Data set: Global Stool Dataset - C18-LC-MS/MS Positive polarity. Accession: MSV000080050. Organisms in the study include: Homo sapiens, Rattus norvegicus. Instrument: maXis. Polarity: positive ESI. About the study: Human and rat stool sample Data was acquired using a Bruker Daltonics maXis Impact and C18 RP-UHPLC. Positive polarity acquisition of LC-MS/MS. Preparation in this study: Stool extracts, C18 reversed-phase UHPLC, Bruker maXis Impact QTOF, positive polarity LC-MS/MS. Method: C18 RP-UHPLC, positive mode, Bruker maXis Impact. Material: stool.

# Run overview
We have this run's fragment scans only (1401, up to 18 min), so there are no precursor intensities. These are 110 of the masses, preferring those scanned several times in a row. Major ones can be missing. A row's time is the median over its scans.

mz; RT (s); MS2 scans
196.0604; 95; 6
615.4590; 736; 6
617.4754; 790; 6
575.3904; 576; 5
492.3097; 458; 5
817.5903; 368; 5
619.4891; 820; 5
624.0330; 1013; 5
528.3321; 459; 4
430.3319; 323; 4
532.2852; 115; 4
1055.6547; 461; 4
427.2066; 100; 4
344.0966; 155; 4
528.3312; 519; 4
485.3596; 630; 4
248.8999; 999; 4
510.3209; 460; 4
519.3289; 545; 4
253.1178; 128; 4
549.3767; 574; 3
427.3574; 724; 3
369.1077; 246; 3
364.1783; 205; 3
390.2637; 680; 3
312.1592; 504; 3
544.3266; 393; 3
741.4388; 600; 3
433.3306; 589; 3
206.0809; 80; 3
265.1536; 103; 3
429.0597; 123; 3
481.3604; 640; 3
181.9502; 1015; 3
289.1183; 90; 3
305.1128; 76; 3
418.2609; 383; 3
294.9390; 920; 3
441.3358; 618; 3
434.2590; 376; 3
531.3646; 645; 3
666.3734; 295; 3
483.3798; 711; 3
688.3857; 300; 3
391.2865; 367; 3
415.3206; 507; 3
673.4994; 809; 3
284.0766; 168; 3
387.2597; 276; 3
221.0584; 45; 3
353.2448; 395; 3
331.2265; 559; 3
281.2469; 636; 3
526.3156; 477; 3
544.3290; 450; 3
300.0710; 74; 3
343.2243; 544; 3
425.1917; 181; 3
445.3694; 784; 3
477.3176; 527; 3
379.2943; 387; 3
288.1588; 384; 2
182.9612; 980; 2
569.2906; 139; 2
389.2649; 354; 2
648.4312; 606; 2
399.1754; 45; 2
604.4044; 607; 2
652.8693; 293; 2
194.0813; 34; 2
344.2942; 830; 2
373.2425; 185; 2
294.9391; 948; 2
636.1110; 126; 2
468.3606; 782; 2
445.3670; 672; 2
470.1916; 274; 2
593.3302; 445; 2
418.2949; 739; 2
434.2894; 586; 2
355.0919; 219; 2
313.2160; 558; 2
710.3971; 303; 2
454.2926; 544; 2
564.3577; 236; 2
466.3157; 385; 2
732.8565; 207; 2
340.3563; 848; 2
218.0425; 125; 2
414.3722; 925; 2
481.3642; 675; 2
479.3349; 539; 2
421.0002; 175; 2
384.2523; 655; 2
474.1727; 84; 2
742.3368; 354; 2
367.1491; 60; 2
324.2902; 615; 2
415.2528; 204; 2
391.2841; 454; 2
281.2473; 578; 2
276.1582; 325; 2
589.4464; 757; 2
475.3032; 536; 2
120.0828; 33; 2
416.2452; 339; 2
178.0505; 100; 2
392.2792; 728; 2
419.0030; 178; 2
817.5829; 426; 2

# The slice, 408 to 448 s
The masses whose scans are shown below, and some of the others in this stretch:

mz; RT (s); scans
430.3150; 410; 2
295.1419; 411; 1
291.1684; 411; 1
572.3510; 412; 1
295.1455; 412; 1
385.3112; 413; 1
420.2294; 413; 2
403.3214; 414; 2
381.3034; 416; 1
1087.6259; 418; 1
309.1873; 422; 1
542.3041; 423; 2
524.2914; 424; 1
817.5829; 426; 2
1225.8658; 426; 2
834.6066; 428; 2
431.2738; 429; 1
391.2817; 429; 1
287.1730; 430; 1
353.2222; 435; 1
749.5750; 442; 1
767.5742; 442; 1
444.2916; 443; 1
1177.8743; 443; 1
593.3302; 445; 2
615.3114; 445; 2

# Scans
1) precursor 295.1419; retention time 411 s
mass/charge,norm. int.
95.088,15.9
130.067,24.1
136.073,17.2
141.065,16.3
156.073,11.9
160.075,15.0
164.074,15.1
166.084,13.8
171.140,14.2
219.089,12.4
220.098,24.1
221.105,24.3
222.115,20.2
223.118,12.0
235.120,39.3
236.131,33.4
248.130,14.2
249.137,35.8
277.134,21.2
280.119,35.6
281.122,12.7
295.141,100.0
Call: Composition C18H19N2O2+; not identified further.
Annotated peaks:
- 141.065: C6H9N2O2+ (C12H10 lost)
- 160.075: C10H10NO+ (C8H9NO lost)
- 219.089: C15H11N2+ (C3H8O2 lost)
- 221.105: C15H13N2+ (C3H6O2 lost)
- 249.137: C17H17N2+ (CH2O2 lost)
- 277.134: C18H17N2O+ (H2O lost)
- 295.141: C18H19N2O2+ (precursor)

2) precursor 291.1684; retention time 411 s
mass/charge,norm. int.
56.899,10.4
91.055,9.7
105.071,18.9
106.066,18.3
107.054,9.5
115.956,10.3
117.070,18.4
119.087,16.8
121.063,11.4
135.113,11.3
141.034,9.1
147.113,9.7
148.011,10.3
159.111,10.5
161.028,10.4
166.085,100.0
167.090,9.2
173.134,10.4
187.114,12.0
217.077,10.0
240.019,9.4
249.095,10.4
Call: Ion C16H23N2O3+, likely [M+H]+ of C16H22N2O3; structure open. A better scan would help confirm this.
Annotated peaks:
- 91.055: C7H7+
- 105.071: C8H9+ (C8H14N2O3 lost)
- 106.066: C7H8N+ (C9H15NO3 lost)
- 117.070: C9H9+ (C7H14N2O3 lost)
- 119.087: C9H11+ (C7H12N2O3 lost)
- 121.063: C8H9O+ (C8H14N2O2 lost)
- 135.113: C5H15N2O2+ (C11H8O lost)
- 147.113: C6H15N2O2+ (C10H8O lost)
- 166.085: C9H12NO2+ (C7H11NO lost)

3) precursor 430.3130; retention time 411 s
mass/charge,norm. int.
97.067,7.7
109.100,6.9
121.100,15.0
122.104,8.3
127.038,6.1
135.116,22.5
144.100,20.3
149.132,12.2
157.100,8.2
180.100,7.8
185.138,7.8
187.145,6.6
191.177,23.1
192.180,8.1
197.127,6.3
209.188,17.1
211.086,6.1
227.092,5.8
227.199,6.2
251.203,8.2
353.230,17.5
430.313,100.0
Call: Ion formula probably C23H44NO6+. A better scan would help confirm this.
Annotated peaks:
- 109.100: C8H13+
- 121.100: C9H13+
- 127.038: C6H7O3+
- 135.116: C10H15+
- 144.100: C7H14NO2+
- 149.132: C11H17+
- 157.100: C12H13+
- 191.177: C14H23+
- 209.188: C14H25O+
- 227.092: C11H15O5+
- 227.199: C14H27O2+
- 353.230: C20H33O5+
- 430.313: C23H44NO6+ (precursor)

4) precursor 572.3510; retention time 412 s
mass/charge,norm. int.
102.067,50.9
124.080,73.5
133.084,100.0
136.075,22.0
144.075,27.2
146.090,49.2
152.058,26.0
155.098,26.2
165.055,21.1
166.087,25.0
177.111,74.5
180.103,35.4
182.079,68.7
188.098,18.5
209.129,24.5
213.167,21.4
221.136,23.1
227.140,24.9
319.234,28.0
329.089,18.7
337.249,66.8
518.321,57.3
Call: Mass differences fit 3 H2O to 518.321. No formula scored well. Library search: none.

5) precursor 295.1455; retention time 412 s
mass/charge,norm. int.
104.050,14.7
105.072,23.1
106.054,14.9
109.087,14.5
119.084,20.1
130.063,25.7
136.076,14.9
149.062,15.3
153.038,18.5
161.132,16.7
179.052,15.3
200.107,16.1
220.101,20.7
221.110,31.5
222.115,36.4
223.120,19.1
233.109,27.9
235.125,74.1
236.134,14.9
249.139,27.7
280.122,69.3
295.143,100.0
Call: Composition C18H19N2O2+; not identified further. A better scan would help confirm this.

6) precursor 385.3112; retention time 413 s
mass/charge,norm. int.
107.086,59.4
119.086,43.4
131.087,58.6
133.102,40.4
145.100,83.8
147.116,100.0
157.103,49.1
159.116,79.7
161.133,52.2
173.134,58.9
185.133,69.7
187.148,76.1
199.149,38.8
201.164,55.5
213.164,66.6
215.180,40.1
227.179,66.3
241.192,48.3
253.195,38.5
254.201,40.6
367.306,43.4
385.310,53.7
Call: Ion formula probably C26H41O2+.
Annotated peaks:
- 107.086: C8H11+
- 119.086: C9H11+
- 145.100: C11H13+
- 147.116: C11H15+
- 159.116: C12H15+
- 161.133: C12H17+
- 185.133: C14H17+
- 187.148: C14H19+ (C12H22O2 lost)
- 199.149: C15H19+ (C11H22O2 lost)
- 201.164: C15H21+ (C11H20O2 lost)
- 213.164: C16H21+ (C10H20O2 lost)
- 215.180: C16H23+ (C10H18O2 lost)
- 227.179: C17H23+ (C9H18O2 lost)
- 253.195: C19H25+ (C7H16O2 lost)
- 385.310: C26H41O2+ (precursor)

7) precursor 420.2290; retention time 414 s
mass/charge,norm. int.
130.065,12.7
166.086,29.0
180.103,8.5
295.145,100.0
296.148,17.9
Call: Ion formula probably C25H30N3O3+.
Annotated peaks:
- 130.065: C9H8N+
- 166.086: C9H12NO2+
- 180.103: C10H14NO2+

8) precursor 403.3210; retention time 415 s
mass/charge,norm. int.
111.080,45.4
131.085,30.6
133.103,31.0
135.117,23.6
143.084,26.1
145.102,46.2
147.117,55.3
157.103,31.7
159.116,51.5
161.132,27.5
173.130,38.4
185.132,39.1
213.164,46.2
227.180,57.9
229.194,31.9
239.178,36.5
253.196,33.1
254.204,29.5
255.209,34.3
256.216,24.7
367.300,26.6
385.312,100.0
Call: Composition C26H43O3+; not identified further. Likely class: Steroids and steroid derivatives.
Annotated peaks:
- 111.080: C7H11O+
- 131.085: C10H11+
- 135.117: C10H15+
- 143.084: C11H11+
- 145.102: C11H13+
- 147.117: C11H15+
- 159.116: C12H15+
- 161.132: C12H17+
- 185.132: C14H17+
- 213.164: C16H21+ (C10H22O3 lost)
- 227.180: C17H23+ (C9H20O3 lost)
- 229.194: C17H25+ (C9H18O3 lost)
- 255.209: C19H27+ (C7H16O3 lost)
- 367.300: C26H39O+ (2 H2O lost)
- 385.312: C26H41O2+ (H2O lost)

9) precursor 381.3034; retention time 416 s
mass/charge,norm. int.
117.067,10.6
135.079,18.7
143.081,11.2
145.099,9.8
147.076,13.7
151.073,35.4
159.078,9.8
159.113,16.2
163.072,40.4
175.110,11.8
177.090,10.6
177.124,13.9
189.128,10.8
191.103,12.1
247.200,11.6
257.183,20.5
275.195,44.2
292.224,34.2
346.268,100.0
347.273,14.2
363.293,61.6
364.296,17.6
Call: Mass differences fit H2O to 363.293. No formula scored well. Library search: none.

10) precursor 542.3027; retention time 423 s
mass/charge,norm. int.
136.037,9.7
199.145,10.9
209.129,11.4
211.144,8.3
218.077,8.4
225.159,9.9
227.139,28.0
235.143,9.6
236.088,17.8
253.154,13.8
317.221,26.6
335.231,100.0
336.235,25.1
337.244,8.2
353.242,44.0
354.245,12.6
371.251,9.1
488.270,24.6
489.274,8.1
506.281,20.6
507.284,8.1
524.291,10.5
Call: Mass differences fit H2O to 524.291, 2 H2O to 506.281, 3 H2O to 488.270. No formula scored well. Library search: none.

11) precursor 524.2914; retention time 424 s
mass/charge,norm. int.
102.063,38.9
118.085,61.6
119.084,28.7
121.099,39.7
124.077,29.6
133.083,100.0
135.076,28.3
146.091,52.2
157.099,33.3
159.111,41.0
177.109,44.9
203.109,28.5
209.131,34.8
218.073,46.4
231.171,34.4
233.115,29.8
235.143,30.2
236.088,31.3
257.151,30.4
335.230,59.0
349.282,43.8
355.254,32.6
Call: By mass alone: 146.091 C5H12N3O2+, 124.077 C7H10NO+, 118.085 C5H12NO2+. No formula scored well. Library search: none.

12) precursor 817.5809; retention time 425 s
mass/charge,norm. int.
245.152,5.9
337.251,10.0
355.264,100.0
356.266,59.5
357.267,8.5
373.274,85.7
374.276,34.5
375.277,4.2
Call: Composition C48H81O10+; not identified further. Likely class: Steroids and steroid derivatives.
Annotated peaks:
- 245.152: C16H21O2+
- 337.251: C24H33O+
- 355.264: C24H35O2+
- 373.274: C24H37O3+

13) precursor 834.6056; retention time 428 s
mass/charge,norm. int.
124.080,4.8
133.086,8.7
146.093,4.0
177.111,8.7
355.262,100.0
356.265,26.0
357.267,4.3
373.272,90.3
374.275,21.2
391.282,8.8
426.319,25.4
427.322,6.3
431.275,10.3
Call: Composition C48H84NO10+; not identified further. Another ion of the same compound would help confirm this.
Annotated peaks:
- 355.262: C24H35O2+
- 373.272: C24H37O3+
- 391.282: C24H39O4+
- 426.319: C24H44NO5+

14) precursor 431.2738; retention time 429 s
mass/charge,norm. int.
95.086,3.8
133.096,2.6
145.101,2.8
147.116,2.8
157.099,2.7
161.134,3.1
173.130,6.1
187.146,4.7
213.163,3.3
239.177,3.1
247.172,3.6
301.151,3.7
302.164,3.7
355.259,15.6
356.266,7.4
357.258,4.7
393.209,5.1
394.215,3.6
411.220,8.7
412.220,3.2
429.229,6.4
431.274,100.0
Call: Composition C24H40NaO5+; not identified further. A better scan would help confirm this.

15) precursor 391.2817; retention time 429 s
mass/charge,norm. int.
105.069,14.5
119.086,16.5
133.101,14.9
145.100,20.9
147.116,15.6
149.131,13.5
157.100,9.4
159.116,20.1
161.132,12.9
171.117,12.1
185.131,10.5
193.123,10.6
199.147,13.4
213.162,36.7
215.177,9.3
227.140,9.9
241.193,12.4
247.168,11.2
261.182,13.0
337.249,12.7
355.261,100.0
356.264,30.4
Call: [M+H-H2O]+, C24H40O5, O=C(O)CCC(C)C1CCC2C3C(O)CC4CC(O)CCC4(C)C3CC(O)C12C, cholic acid [level 2] Could also be Cygnocholic acid (CC(CCC(=O)O)C1CC(O)C2C3C(O)CC4CC(O)CCC4(C)C3CCC12C). Class: Steroids and steroid derivatives.
Annotated peaks:
- 105.069: C8H9+
- 119.086: C9H11+
- 133.101: C10H13+
- 145.100: C11H13+
- 147.116: C11H15+
- 149.131: C11H17+
- 157.100: C12H13+
- 159.116: C12H15+
- 161.132: C12H17+
- 171.117: C13H15+
- 185.131: C14H17+
- 193.123: C12H17O2+ (C12H22O2 lost)
- 199.147: C15H19+ (C9H20O4 lost)
- 213.162: C16H21+ (C8H18O4 lost)
- 215.177: C16H23+ (C8H16O4 lost)
- 241.193: C18H25+ (C6H14O4 lost)
- 247.168: C16H23O2+ (C8H16O2 lost)
- 261.182: C17H25O2+ (C7H14O2 lost)
- 337.249: C24H33O+ (3 H2O lost)
- 355.261: C24H35O2+ (2 H2O lost)

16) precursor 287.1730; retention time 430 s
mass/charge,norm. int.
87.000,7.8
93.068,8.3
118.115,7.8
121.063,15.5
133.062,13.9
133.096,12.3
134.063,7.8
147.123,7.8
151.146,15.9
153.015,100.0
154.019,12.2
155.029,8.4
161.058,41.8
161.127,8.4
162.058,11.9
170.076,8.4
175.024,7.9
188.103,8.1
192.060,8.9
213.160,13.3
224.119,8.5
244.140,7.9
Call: By mass alone: 133.096 C5H13N2O2+. No formula scored well. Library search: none.

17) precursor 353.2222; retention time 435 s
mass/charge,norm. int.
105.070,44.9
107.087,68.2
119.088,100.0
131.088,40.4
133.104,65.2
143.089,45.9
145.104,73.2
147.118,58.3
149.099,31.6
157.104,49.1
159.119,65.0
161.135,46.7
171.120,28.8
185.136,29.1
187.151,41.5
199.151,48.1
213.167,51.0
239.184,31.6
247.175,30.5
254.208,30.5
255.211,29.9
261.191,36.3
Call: Ion formula probably C22H29N2O2+. Some main peaks are unassigned, so the spectrum may be mixed.

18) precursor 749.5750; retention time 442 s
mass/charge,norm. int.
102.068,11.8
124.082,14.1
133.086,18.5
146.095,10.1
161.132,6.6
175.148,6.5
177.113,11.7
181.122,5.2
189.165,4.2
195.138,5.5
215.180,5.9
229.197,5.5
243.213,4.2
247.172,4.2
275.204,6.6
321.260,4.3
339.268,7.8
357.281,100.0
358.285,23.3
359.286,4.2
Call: Ion formula probably C48H77O6+. Likely class: Steroids and steroid derivatives.
Annotated peaks:
- 161.132: C12H17+
- 175.148: C13H19+
- 181.122: C11H17O2+
- 189.165: C14H21+
- 195.138: C12H19O2+
- 215.180: C16H23+
- 321.260: C17H37O5+
- 339.268: C24H35O+
- 357.281: C24H37O2+

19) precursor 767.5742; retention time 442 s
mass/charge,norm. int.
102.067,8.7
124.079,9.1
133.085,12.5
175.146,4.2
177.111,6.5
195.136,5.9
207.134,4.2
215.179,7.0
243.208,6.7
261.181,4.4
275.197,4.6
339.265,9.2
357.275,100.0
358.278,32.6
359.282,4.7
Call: Ion C48H79O7+, likely [M+H]+ of C48H78O7; structure open. Likely class: Steroids and steroid derivatives.
Ranked candidates for C48H78O7 [M+H]+:
- CC(CCC(=O)OC1CCC2(C)C(C1)CC(O)C1C2CCC2(C)C(C(C)CCC(=O)O)CCC12)C1CCC2C3C(O)CC4CC(O)CCC4(C)C3CCC12C: 12%
- CC(CCC(=O)OC1CCC2(C)C(CCC3C2CC(O)C2(C)C(C(C)CCC(=O)O)CCC32)C1)C1CCC2C3CCC4CC(O)CCC4(C)C3CC(O)C12C: 8%
- CC(CCC(=O)O)C1CCC2C3C(O)CC4CC(OC(=O)CCC(C)C5CCC6C7CCC8CC(O)CCC8(C)C7CC(O)C56C)CCC4(C)C3CCC12C: 3%
- CC(CCC(=O)OC1CCC2(C)C(C1)CC(O)C1C2CCC2(C)C(C(C)CCC(=O)O)CCC12)C1CCC2C3CC(O)C4CC(O)CCC4(C)C3CCC12C: 3%
- CC(CCC(=O)OC1CC2CC(O)CCC2(C)C2CCC3(C)C(C(C)CCC(=O)O)CCC3C12)C1CCC2C3C(O)CC4CC(O)CCC4(C)C3CCC12C: 3%
- something else: 71%
Annotated peaks:
- 195.136: C12H19O2+
- 215.179: C16H23+
- 243.208: C18H27+
- 339.265: C24H35O+
- 357.275: C24H37O2+

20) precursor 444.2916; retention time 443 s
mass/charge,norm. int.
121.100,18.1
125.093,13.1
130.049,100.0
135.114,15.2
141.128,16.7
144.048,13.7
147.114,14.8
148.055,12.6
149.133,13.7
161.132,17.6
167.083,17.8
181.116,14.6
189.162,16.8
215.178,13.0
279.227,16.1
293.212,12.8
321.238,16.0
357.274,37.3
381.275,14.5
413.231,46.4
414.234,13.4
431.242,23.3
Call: By mass alone: 161.132 C12H17+, 149.133 C11H17+. No formula scored well. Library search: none.

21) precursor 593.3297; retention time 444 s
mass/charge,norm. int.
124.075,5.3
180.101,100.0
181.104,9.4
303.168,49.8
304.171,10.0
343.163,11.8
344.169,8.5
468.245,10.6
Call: Ion C33H45N4O6+, likely [M+H]+ of C33H44N4O6; structure open. Likely class: Tetrapyrroles and derivatives. A better scan would help confirm this.
Ranked candidates for C33H44N4O6 [M+H]+:
- Urobilinogen, CCC1=C(C)C(Cc2[nH]c(Cc3[nH]c(CC4NC(=O)C(C)=C4CC)c(C)c3CCC(=O)O)c(CCC(=O)O)c2C)NC1=O: 38%
- C=CC1=C(O)NC(Cc2[nH]c(Cc3[nH]c(C=C4NC(=O)C(C)C4CC)c(C)c3CCC(=O)O)c(CCC(=O)O)c2C)C1C: 3%
- something else: 59%
Annotated peaks:
- 124.075: C7H10NO+
- 180.101: C10H14NO2+
- 303.168: C17H23N2O3+
- 468.245: C26H34N3O5+ (C7H11NO lost)

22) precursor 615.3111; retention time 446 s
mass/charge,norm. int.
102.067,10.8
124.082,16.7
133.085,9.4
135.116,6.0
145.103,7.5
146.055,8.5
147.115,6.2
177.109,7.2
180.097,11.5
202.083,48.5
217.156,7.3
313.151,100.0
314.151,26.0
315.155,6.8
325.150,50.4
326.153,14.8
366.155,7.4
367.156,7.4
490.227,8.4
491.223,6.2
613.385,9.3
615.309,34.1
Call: Elutes with scan 21, and together they fit one molecule, C33H44N4O6, as [M+H]+ there and [M+Na]+ here. That would make the ion C33H44N4NaO6+.
Ranked candidates for C33H44N4O6 [M+Na]+:
- Urobilinogen, CCC1=C(C)C(Cc2[nH]c(Cc3[nH]c(CC4NC(=O)C(C)=C4CC)c(C)c3CCC(=O)O)c(CCC(=O)O)c2C)NC1=O: 56%
- CCC1=C(C)C(Cc2[nH]c(Cc3[nH]c(CC4NC(=O)C(CC)=C4C)c(C)c3CCC(=O)O)c(CCC(=O)O)c2C)NC1=O: 16%
- something else: 28%
Annotated peaks:
- 135.116: C10H15+
- 146.055: C4H8N3O3+
- 180.097: C5H14N3O4+
- 366.155: C22H21N3NaO+
- 490.227: C26H33N3NaO5+ (C7H11NO lost)
- 491.223: C25H32N4NaO5+ (C8H12O lost)
- 615.309: C33H44N4NaO6+ (precursor)

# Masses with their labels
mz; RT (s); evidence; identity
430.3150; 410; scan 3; tentatively C23H44NO6+
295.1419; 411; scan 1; C18H19N2O2+
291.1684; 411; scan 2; probably C16H22N2O3 [M+H]+
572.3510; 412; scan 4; unlabelled
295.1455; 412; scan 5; probably C18H19N2O2+
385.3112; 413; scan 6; tentatively C26H41O2+
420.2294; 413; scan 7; tentatively C25H30N3O3+
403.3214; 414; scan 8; C26H43O3+
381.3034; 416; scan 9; unlabelled
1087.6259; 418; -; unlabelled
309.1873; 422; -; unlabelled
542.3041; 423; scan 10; unlabelled
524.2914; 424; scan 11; unlabelled
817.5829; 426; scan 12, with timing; probably [2M+H]+ of the molecule that gives 391.2817 (putatively cholic acid or an isomer)
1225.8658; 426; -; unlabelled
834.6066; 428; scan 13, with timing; probably [2M+NH4]+ of the molecule that gives 391.2817 (putatively cholic acid or an isomer)
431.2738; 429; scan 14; probably C24H40NaO5+
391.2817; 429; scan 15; putatively cholic acid or an isomer, C24H40O5 [M+H-H2O]+
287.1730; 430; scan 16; unlabelled
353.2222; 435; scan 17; tentatively C22H29N2O2+ (the spectrum may be mixed)
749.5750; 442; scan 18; tentatively C48H77O6+
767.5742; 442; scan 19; probably C48H78O7 [M+H]+
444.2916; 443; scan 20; unlabelled
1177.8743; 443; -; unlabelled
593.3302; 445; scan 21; probably C33H44N4O6 [M+H]+
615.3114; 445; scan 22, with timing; probably [M+Na]+ of the molecule that gives 593.3302 (C33H44N4O6)

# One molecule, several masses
- At 429 s, 3 masses probably come from one molecule, putatively cholic acid or an isomer (C24H40O5): 391.2817 [M+H-H2O]+, 817.5829 [2M+H]+ and 834.6066 [2M+NH4]+.
- At 445 s, 2 masses probably come from one molecule, C33H44N4O6: 593.3302 [M+H]+ and 615.3114 [M+Na]+.